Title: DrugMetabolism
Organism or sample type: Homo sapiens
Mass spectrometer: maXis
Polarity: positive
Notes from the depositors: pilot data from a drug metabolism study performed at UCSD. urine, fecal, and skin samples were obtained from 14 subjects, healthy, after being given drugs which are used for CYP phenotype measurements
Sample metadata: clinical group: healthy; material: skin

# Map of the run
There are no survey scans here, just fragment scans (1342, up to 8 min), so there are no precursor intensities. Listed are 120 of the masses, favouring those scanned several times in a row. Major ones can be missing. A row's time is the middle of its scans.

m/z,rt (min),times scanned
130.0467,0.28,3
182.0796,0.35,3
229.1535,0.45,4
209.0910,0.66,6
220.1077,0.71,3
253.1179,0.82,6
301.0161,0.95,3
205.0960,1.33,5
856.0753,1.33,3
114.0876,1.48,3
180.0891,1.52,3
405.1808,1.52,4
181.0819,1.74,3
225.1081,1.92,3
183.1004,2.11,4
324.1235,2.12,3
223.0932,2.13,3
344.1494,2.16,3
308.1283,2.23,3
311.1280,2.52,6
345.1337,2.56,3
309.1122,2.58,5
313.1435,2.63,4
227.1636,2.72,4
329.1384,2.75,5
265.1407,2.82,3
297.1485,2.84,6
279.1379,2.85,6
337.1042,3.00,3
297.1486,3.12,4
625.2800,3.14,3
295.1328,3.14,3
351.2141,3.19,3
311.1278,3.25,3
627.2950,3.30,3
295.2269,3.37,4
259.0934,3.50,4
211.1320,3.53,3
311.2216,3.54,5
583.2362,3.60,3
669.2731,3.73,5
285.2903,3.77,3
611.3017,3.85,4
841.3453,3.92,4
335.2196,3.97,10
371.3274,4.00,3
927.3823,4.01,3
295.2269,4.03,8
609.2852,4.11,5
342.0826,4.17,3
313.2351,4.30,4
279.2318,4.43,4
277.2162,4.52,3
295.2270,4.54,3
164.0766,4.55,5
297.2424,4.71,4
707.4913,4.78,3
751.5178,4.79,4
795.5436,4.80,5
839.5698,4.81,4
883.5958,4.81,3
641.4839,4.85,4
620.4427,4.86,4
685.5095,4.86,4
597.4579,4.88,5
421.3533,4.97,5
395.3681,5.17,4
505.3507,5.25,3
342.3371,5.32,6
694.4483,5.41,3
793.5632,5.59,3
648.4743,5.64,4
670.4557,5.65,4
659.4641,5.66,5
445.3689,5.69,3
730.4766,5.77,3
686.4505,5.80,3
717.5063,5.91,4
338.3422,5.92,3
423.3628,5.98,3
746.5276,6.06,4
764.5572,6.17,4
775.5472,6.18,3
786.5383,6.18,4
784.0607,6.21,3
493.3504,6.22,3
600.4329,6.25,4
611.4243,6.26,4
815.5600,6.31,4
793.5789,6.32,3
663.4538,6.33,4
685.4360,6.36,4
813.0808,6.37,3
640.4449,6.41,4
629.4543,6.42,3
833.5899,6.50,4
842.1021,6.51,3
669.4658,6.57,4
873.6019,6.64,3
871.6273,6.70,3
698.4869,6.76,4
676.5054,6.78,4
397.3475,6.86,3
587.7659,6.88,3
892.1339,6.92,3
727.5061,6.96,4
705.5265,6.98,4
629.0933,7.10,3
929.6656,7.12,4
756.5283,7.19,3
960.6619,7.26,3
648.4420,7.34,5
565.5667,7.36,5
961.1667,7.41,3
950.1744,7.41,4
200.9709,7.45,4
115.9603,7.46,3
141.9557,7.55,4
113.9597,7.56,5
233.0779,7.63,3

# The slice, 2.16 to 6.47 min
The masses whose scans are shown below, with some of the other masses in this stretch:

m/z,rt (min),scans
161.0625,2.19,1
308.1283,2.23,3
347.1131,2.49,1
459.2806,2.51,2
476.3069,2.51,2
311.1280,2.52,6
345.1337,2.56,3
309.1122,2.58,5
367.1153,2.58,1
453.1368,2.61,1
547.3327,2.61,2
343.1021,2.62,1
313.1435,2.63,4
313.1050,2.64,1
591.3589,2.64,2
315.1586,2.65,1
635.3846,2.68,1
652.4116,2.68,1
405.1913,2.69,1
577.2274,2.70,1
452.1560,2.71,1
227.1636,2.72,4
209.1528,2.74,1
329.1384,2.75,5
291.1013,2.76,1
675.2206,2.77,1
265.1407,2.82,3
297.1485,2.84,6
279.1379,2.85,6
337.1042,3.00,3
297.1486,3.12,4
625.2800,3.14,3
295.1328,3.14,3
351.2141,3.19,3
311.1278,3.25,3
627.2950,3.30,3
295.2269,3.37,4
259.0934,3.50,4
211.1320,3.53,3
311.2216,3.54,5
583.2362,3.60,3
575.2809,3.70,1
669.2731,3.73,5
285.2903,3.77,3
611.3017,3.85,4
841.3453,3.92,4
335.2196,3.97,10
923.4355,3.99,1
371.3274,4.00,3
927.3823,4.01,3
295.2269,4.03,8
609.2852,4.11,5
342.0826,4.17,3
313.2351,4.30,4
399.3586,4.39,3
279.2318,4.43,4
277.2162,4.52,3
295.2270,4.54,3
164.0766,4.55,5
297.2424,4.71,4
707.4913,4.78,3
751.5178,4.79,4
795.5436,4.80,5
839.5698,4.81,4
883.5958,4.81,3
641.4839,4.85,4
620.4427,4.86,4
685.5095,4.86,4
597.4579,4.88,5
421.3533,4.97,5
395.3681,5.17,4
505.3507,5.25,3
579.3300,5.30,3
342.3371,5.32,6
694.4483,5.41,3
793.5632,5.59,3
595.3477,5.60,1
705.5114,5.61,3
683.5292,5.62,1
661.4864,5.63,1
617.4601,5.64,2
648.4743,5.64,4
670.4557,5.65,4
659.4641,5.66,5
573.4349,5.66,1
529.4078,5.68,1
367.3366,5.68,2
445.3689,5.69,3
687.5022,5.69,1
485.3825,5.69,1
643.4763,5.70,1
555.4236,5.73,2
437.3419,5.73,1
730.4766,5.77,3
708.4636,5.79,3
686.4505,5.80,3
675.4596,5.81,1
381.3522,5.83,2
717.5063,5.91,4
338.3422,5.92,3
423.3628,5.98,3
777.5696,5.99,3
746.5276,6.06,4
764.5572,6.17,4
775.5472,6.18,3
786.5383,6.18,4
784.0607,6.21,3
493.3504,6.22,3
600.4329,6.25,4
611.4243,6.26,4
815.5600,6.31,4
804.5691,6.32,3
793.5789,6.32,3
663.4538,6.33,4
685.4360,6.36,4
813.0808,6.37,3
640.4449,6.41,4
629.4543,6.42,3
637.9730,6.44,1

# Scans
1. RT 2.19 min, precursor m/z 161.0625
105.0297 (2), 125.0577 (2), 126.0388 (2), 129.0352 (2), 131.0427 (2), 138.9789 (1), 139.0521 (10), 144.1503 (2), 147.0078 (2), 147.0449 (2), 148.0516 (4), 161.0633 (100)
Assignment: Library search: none. Formula: undetermined. Neutral losses: CH4O to 129.0352.

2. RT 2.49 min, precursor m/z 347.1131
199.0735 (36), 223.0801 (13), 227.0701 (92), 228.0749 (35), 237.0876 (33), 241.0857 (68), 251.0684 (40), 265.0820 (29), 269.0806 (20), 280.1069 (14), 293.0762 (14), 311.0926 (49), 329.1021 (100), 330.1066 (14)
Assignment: Ion C18H19O7+, likely [M+H]+ of C18H18O7; structure open.
Assigned peaks:
m/z 199.0735 C13H11O2+
m/z 227.0701 C14H11O3+
m/z 237.0876 C16H13O2+
m/z 241.0857 C15H13O3+
m/z 251.0684 C16H11O3+
m/z 265.0820 C17H13O3+
m/z 269.0806 C16H13O4+ (loss of C2H6O3)
m/z 311.0926 C18H15O5+ (loss of 2 H2O)
m/z 329.1021 C18H17O6+ (loss of H2O)
Possible structures for C18H18O7 [M+H]+ (probability):
CCCC1OC(CC(=O)O)CC23OC12C(=O)c1c(O)cccc1C3=O (0.16)
O=C(O)CCCC1=C(CCCC(=O)O)C(=O)c2c(O)cccc2C1=O (0.04)
CCCC1OC2CC(=O)OC2C2C(=O)c3cccc(O)c3C(=O)C12O (in silico) (0.03)
other (0.77)

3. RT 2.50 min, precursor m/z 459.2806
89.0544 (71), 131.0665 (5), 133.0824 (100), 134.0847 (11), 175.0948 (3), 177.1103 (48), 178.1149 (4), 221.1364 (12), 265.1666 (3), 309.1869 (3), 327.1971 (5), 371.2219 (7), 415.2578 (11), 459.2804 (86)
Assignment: Ion formula C20H43O11+; adduct and structure open. A better scan would help confirm this. Much of the strong signal is not assigned to this ion.

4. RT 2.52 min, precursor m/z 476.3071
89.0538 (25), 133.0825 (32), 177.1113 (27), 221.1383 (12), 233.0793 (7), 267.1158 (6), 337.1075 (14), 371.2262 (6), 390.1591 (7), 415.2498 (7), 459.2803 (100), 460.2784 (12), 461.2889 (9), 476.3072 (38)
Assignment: Likely decaethylene glycol, OCCOCCOCCOCCOCCOCCOCCOCCOCCOCCO (C20H42O11, [M+NH4]+). A better scan would help confirm this.
Assigned peaks:
m/z 177.1113 C8H17O4+ from *CCOCCOCCOCCO
m/z 221.1383 C10H21O5+ from *CCOCCOCCOCCOCCO
m/z 233.0793 C13H13O4+
m/z 371.2262 C16H35O9+ from *OCCOCCOCCOCCOCCOCCOCCOCCO
m/z 415.2498 C18H39O10+ from *OCCOCCOCCOCCOCCOCCOCCOCCOCCO
m/z 459.2803 C20H43O11+ (loss of NH3)
m/z 476.3072 C20H46NO11+ precursor
Possible structures for C20H42O11 [M+NH4]+ (probability):
decaethylene glycol, OCCOCCOCCOCCOCCOCCOCCOCCOCCOCCO (0.79)
COC(COCCOCCOCCOCCOCCOCCOCCOCCO)OC (0.03)
other (0.18)

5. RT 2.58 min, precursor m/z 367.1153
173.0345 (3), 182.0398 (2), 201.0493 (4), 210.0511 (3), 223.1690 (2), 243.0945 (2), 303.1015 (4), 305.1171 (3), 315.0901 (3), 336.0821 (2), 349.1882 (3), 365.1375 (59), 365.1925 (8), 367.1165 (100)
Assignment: Ion formula probably C19H20NaO6+. This ion alone may not settle the call.

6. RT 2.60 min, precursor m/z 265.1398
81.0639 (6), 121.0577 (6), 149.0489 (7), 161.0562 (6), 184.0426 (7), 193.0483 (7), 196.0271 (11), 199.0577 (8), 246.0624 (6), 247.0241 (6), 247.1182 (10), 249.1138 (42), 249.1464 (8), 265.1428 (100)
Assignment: Ion formula probably C13H22NaO4+. A better scan would help confirm this.

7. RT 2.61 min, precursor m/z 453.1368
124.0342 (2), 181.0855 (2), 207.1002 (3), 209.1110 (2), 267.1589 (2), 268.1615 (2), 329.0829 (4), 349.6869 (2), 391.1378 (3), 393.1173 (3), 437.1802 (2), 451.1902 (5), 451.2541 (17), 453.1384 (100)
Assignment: Ion formula probably C19H26NaO11+.

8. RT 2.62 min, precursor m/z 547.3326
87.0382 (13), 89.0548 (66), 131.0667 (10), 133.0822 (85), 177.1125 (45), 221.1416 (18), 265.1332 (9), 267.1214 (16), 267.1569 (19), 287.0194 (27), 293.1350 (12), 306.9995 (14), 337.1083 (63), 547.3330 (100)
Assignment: Ion formula probably C24H51O13+. A better scan would help confirm this. Much of the strong signal is not assigned to this ion.

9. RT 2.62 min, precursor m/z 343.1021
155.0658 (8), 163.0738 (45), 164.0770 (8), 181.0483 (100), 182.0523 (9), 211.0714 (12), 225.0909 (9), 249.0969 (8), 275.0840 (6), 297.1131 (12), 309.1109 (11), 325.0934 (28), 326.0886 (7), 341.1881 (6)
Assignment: Ion formula C15H19O9+; adduct and structure open. A better scan would help confirm this.
Assigned peaks:
m/z 163.0738 C10H11O2+
m/z 181.0483 C9H9O4+
m/z 325.0934 C15H17O8+ (loss of H2O)
Possible structures for C15H20O10 [M+H-H2O]+ (probability):
COc1cc(C(=O)OCC2OC(O)C(O)C(O)C2O)cc(OC)c1O (0.25)
Benzoic acid + 1O, 2MeO, O-Hex, COc1cc(C(=O)OC2OC(CO)C(O)C(O)C2O)cc(OC)c1O (0.05)
other (0.70)

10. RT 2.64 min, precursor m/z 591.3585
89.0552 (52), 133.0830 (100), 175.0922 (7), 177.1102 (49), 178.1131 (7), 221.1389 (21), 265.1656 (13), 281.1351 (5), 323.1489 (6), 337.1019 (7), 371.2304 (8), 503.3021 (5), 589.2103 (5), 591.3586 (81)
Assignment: Ion formula C26H55O14+; adduct and structure open. A better scan would help confirm this.

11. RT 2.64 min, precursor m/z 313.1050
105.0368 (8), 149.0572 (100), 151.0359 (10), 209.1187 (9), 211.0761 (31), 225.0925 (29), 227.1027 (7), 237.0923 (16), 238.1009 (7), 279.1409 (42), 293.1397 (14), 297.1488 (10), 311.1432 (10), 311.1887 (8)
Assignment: Ion formula probably C18H17O5+. A better scan would help confirm this. Much of the strong signal is not assigned to this ion.

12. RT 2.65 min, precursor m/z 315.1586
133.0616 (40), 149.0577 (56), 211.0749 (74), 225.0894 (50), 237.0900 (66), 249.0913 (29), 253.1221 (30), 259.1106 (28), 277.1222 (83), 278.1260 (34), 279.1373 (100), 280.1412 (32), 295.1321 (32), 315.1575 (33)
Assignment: Ion C19H23O4+, likely [M+H]+ of C19H22O4; structure open.
Assigned peaks:
m/z 149.0577 C9H9O2+
m/z 211.0749 C14H11O2+
m/z 225.0894 C15H13O2+ (loss of C4H10O2)
m/z 237.0900 C16H13O2+
m/z 249.0913 C17H13O2+
m/z 253.1221 C17H17O2+ (loss of C2H6O2)
m/z 279.1373 C19H19O2+ (loss of 2 H2O)
m/z 315.1575 C19H23O4+ precursor
Possible structures for C19H22O4 [M+H]+ (probability):
Oc1ccc2cc1Oc1ccc(cc1)CCC(O)CC(O)CC2 (0.28)
Oc1ccc2cc1-c1cc(ccc1O)CCC(O)CC(O)CC2 (0.24)
other (0.48)

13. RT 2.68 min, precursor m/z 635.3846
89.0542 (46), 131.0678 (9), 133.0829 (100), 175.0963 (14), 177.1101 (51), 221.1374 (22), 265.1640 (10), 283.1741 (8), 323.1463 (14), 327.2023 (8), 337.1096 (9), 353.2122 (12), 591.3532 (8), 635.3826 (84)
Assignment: Ion formula probably C28H59O15+.

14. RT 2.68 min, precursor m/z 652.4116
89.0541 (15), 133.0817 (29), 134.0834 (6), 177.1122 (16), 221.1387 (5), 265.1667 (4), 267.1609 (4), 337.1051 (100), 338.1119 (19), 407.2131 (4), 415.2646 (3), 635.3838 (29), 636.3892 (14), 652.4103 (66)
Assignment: Ion formula C28H62NO15+; adduct and structure open.

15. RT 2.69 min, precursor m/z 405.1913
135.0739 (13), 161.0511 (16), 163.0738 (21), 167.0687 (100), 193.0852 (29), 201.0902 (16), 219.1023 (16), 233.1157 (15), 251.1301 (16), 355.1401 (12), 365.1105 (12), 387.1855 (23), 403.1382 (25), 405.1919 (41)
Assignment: Ion formula probably C22H29O7+.
Assigned peaks:
m/z 163.0738 C10H11O2+
m/z 167.0687 C9H11O3+
m/z 193.0852 C11H13O3+
m/z 201.0902 C13H13O2+
m/z 219.1023 C13H15O3+
m/z 233.1157 C14H17O3+
m/z 405.1919 C22H29O7+ precursor

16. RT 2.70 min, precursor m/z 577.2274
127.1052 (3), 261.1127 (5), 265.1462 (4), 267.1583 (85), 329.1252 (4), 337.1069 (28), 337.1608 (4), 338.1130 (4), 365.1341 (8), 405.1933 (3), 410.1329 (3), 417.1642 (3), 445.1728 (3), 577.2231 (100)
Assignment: Ion C27H38NaO12+, likely [M+Na]+ of C27H38O12; structure open. This ion alone may not settle the call.
Assigned peaks:
m/z 261.1127 C15H17O4+
m/z 337.1069 C11H22NaO10+
m/z 365.1341 C20H22NaO5+
m/z 577.2231 C27H38NaO12+ precursor

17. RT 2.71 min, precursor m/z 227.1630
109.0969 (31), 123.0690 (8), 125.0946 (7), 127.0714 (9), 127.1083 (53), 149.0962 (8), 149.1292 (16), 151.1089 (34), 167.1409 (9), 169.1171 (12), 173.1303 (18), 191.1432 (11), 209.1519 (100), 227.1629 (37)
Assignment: Ion C13H23O3+, likely [M+H]+ of C13H22O3; structure open.

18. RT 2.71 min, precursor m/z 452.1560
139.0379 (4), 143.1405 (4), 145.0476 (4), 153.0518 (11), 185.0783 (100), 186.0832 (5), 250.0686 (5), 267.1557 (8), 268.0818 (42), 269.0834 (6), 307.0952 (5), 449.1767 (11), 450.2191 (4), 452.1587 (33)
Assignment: Ion C21H26NO10+, likely [M+H]+ of C21H25NO10; structure open. A better scan would help confirm this.
Assigned peaks:
m/z 185.0783 C9H13O4+
m/z 250.0686 C12H12NO5+
m/z 267.1557 C15H23O4+
m/z 268.0818 C12H14NO6+
m/z 307.0952 C19H15O4+
Possible structures for C21H25NO10 [M+H]+ (probability):
COc1cc(OC2OC(COC(=O)c3cccnc3)C(O)C(O)C2O)cc(OC)c1OC (in silico) (0.18)
other (0.82)

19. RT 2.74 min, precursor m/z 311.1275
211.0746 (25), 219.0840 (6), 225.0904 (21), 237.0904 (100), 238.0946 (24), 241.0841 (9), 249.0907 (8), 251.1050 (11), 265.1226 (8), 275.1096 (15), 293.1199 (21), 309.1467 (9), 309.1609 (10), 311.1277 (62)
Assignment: Ion C19H19O4+, likely [M+H]+ of C19H18O4; structure open.
Assigned peaks:
m/z 211.0746 C14H11O2+
m/z 225.0904 C15H13O2+ (loss of C4H6O2)
m/z 237.0904 C16H13O2+ (loss of C3H6O2)
m/z 241.0841 C15H13O3+ (loss of C4H6O)
m/z 249.0907 C17H13O2+ (loss of C2H6O2)
m/z 251.1050 C17H15O2+ (loss of C2H4O2)
m/z 265.1226 C18H17O2+ (loss of CH2O2)
m/z 311.1277 C19H19O4+ precursor
Possible structures for C19H18O4 [M+H]+ (probability):
O=C1CCc2ccc(O)c(c2)-c2cc(ccc2O)CCC2OC12 (0.17)
O=C1C=CCCc2ccc(O)c(c2)-c2cc(ccc2O)CC1O (0.07)
O=C1Cc2ccc(O)c(c2)-c2cc(ccc2O)CCCC2OC12 (0.05)
O=C1C=CC(O)Cc2ccc(O)c(c2)-c2cc(ccc2O)CC1 (0.03)
other (0.68)

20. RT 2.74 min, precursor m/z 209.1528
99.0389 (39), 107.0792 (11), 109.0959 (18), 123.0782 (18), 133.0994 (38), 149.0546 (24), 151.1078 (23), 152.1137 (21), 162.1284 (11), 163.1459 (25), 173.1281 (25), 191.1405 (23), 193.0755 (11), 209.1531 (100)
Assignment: Ion formula probably C13H21O2+.

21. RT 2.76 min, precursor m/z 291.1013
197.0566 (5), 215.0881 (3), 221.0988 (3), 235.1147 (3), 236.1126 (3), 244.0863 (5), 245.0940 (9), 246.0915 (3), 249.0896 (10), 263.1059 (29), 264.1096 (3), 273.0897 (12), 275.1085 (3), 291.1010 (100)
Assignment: Ion C19H15O3+, likely [M+H]+ of C19H14O3; structure open.
Assigned peaks:
m/z 245.0940 C18H13O+ (loss of CH2O2)
m/z 249.0896 C17H13O2+ (loss of C2H2O)
m/z 263.1059 C18H15O2+ (loss of CO)
m/z 273.0897 C19H13O2+ (loss of H2O)
m/z 291.1010 C19H15O3+ precursor

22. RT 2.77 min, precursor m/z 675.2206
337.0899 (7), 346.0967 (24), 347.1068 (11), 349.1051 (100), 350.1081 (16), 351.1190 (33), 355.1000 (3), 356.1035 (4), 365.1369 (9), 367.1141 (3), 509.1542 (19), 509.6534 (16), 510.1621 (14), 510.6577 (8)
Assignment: Ion formula probably C38H36NaO10+.

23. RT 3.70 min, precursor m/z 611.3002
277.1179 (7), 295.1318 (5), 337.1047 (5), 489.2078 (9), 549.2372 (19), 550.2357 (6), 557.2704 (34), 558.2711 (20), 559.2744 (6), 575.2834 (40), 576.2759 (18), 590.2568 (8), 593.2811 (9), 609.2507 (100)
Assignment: Ion formula probably C29H48NaO12+. This ion alone may not settle the call. Much of the strong signal is not assigned to this ion.

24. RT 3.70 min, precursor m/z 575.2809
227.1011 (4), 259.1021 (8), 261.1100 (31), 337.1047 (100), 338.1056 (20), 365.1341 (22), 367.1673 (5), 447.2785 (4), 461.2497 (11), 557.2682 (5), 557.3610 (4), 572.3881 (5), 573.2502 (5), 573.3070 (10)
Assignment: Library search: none. Formula: undetermined.

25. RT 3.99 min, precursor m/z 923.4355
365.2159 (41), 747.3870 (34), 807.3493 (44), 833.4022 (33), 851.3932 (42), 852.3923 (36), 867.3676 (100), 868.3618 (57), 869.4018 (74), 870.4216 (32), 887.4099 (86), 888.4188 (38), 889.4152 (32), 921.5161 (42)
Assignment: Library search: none. Formula: undetermined. Neutral losses: 2 H2O to 887.4099, 3 H2O to 869.4018, C4H8 to 867.3676.

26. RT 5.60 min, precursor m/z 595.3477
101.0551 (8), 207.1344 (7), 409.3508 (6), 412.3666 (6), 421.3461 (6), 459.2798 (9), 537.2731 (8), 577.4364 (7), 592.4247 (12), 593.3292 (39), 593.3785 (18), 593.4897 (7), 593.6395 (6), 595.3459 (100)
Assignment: Ion formula probably C30H52NaO10+. This ion alone may not settle the call.

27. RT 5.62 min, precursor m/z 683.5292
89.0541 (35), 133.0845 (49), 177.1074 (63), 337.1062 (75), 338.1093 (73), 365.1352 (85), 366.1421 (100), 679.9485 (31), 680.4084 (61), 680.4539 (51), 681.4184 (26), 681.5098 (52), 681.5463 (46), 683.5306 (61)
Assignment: Ion formula probably C36H75O11+. A better scan would help confirm this.

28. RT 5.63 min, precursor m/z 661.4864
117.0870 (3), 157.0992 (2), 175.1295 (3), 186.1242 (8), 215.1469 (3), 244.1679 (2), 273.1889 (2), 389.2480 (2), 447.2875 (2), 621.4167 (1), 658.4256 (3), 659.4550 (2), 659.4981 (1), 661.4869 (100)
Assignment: Ion formula C34H70NaO10+; adduct and structure open. This ion alone may not settle the call.

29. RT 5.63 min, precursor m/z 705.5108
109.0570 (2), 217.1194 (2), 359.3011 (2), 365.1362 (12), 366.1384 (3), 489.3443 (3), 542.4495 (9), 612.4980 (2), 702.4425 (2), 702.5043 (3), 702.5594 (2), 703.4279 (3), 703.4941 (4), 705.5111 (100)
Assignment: Ion formula probably C36H74NaO11+. This ion alone may not settle the call.

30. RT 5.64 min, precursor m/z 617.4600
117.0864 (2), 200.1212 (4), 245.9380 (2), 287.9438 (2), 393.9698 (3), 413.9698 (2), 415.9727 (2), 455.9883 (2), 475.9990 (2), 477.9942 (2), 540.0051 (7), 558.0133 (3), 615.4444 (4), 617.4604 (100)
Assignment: Ion formula probably C32H66NaO9+. This ion alone may not settle the call.

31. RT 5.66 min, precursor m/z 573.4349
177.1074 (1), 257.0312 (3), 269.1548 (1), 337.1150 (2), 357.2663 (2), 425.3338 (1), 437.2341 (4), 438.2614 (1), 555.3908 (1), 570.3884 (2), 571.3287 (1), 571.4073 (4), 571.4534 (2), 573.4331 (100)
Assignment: Ion formula C30H62NaO8+; adduct and structure open. This ion alone may not settle the call.

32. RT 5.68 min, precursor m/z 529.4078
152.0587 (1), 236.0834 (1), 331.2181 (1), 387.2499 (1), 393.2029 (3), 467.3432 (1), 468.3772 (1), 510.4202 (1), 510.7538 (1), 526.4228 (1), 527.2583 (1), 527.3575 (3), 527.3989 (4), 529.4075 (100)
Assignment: Ion formula C28H58NaO7+; adduct and structure open. This ion alone may not settle the call.

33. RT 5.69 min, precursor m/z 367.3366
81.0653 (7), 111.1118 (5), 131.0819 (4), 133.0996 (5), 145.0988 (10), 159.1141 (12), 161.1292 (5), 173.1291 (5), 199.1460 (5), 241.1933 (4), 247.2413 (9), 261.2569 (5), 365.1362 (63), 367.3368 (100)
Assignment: Ion formula probably C27H43+.

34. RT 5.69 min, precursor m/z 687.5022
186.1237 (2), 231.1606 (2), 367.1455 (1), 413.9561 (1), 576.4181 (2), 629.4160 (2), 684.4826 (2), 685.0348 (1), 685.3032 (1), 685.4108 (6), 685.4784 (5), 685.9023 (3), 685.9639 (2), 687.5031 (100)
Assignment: Ion formula probably C36H72NaO10+. This ion alone may not settle the call.

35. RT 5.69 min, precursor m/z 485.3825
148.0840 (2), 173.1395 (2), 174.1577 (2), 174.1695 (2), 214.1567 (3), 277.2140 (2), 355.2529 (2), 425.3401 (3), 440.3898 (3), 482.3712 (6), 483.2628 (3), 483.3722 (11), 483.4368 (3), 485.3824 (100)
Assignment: Ion formula C26H54NaO6+; adduct and structure open. This ion alone may not settle the call.

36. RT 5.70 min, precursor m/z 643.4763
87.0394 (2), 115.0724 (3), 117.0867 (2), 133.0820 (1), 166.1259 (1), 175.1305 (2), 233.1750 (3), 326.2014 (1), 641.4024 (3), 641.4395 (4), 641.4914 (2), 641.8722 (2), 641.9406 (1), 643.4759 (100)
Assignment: Ion formula probably C36H67O9+. A better scan would help confirm this.

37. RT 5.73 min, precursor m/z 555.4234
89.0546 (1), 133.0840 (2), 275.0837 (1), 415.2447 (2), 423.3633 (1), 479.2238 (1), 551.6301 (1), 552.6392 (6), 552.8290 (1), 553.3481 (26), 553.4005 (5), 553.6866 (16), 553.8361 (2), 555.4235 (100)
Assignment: Ion formula probably C30H60NaO7+. This ion alone may not settle the call.

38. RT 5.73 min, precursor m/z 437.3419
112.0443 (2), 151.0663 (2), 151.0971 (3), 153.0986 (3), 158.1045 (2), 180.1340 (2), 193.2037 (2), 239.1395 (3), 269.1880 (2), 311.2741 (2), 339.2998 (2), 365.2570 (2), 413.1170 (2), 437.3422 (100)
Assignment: Ion formula probably C30H45O2+. A better scan would help confirm this.

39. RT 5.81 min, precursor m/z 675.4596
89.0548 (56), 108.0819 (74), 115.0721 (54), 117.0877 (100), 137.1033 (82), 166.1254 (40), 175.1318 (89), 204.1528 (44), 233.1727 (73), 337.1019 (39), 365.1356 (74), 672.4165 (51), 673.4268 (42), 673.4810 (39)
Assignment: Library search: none. Formula: undetermined. Fragments with one fitting formula: 108.0819 C7H10N+.

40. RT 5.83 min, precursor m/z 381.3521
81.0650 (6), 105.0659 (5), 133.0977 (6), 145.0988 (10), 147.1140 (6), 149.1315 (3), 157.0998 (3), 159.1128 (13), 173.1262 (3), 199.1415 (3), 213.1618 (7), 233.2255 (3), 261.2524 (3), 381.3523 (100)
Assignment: Ion formula C28H45+; adduct and structure open.

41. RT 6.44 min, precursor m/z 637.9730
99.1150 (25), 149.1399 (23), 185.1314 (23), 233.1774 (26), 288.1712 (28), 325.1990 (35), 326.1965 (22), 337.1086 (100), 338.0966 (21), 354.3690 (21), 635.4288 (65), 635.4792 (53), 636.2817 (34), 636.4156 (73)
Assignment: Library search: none. Formula: undetermined. Fragments with one fitting formula: 149.1399 C5H17N4O+, 99.1150 C7H15+.

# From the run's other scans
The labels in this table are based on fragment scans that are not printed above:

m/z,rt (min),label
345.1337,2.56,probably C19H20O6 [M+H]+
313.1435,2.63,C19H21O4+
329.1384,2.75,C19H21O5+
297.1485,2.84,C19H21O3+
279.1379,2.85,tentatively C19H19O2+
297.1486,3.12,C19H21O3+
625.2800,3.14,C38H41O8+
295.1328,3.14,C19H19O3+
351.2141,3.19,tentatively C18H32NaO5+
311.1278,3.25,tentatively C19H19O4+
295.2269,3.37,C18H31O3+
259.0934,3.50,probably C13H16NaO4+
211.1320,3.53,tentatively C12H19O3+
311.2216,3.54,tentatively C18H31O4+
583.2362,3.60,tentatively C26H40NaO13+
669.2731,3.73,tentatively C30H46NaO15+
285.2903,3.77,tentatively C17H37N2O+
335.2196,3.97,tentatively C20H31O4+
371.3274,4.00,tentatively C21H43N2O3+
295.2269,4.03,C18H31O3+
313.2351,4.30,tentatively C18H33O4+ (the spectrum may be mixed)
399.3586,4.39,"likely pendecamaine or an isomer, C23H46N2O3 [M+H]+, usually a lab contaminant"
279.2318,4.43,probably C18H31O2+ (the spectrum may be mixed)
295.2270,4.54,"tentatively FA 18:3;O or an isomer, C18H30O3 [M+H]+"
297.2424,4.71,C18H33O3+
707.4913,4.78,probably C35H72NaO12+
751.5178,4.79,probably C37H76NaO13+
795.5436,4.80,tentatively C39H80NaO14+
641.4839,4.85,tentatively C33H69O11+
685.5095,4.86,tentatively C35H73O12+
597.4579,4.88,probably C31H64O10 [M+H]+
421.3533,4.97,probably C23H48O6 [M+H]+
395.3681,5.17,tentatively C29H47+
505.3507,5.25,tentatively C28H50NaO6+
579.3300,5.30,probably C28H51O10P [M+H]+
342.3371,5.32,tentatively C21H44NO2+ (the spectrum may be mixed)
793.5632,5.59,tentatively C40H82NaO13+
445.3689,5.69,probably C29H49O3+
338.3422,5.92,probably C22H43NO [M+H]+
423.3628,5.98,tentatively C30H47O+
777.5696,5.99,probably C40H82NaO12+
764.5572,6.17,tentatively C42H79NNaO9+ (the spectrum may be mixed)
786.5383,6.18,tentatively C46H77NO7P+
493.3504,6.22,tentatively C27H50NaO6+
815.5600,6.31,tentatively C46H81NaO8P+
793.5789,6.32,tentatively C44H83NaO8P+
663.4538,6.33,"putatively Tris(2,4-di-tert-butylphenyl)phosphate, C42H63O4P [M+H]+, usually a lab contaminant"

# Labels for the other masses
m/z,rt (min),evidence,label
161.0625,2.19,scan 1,unlabelled
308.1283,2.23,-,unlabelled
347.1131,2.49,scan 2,probably C18H18O7 [M+H]+
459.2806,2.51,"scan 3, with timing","probably [M+H]+ of the molecule that gives 476.3069 (likely decaethylene glycol), usually a lab contaminant"
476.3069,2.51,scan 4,"likely decaethylene glycol, C20H42O11 [M+NH4]+, usually a lab contaminant"
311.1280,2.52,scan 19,probably C19H18O4 [M+H]+
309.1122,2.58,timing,probably [M+H-2H2O]+ of the molecule that gives 345.1337 (C19H20O6)
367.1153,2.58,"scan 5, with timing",probably [M+Na]+ of the molecule that gives 345.1337 (C19H20O6)
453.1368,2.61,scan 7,tentatively C19H26NaO11+
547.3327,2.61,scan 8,tentatively C24H51O13+ (the spectrum may be mixed)
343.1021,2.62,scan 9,probably C15H19O9+
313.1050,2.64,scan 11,tentatively C18H17O5+ (the spectrum may be mixed)
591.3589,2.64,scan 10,probably C26H55O14+
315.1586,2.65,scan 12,probably C19H22O4 [M+H]+
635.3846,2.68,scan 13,tentatively C28H59O15+
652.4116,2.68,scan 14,probably C28H62NO15+
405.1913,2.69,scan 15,tentatively C22H29O7+
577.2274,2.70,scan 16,probably C27H38O12 [M+Na]+
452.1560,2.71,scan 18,probably C21H25NO10 [M+H]+
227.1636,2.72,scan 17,probably C13H22O3 [M+H]+
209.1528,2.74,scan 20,tentatively C13H21O2+
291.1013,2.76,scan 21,probably C19H14O3 [M+H]+
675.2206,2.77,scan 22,tentatively C38H36NaO10+
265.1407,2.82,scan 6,tentatively C13H22NaO4+
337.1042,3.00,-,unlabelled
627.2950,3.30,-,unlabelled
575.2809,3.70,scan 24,unlabelled
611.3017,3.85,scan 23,tentatively C29H48NaO12+ (the spectrum may be mixed)
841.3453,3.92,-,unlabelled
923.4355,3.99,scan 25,unlabelled
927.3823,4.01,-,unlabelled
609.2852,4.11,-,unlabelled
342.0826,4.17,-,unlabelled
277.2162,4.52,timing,probably [M+H-H2O]+ of the molecule that gives 295.2270 (tentatively FA 18:3;O or an isomer)
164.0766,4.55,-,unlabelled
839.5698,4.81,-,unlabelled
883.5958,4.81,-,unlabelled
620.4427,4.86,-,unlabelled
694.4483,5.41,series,"probably a PEG-type polymer or detergent, one of a series with steps of C2H4O"
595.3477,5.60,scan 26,tentatively C30H52NaO10+
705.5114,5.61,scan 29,"tentatively C36H74NaO11+, in a PEG-type series, so probably a contaminant"
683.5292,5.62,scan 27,tentatively C36H75O11+
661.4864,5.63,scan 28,"probably C34H70NaO10+, in a PEG-type series, so probably a contaminant"
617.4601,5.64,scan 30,"tentatively C32H66NaO9+, in a PEG-type series, so probably a contaminant"
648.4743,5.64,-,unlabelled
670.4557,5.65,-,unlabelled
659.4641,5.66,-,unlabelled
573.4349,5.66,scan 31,"probably C30H62NaO8+, in a PEG-type series, so probably a contaminant"
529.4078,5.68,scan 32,"probably C28H58NaO7+, in a PEG-type series, so probably a contaminant"
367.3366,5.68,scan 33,tentatively C27H43+
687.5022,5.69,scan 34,tentatively C36H72NaO10+
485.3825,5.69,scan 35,"probably C26H54NaO6+, in a PEG-type series, so probably a contaminant"
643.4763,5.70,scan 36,tentatively C36H67O9+
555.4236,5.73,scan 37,tentatively C30H60NaO7+
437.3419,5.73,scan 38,tentatively C30H45O2+
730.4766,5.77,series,"probably a PEG-type polymer or detergent, one of a series with steps of C2H4O"
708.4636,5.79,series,"probably a PEG-type polymer or detergent, one of a series with steps of C2H4O"
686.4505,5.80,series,"probably a PEG-type polymer or detergent, one of a series with steps of C2H4O"
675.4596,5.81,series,"probably a PEG-type polymer or detergent, one of a series with steps of C2H4O"
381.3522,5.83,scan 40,probably C28H45+
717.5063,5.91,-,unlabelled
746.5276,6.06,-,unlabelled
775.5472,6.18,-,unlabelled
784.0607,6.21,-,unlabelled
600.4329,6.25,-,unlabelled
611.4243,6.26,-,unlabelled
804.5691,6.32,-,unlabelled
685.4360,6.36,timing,"probably [M+Na]+ of the molecule that gives 663.4538 (putatively Tris(2,4-di-tert-butylphenyl)phosphate), usually a lab contaminant"
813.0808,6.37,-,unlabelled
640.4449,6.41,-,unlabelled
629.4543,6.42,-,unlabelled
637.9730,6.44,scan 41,unlabelled

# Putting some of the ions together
- At 2.51 min, 2 masses probably come from one molecule, likely decaethylene glycol (C20H42O11), usually a lab contaminant: 476.3069 [M+NH4]+ and 459.2806 [M+H]+.
- At 2.56 min, 3 masses probably come from one molecule, C19H20O6: 345.1337 [M+H]+, 367.1153 [M+Na]+ and 309.1122 [M+H-2H2O]+.
- At 4.54 min, 2 masses probably come from one molecule, tentatively FA 18:3;O or an isomer (C18H30O3): 295.2270 [M+H]+ and 277.2162 [M+H-H2O]+.
- At 6.33 min, 2 masses probably come from one molecule, putatively Tris(2,4-di-tert-butylphenyl)phosphate (C42H63O4P), usually a lab contaminant: 663.4538 [M+H]+ and 685.4360 [M+Na]+.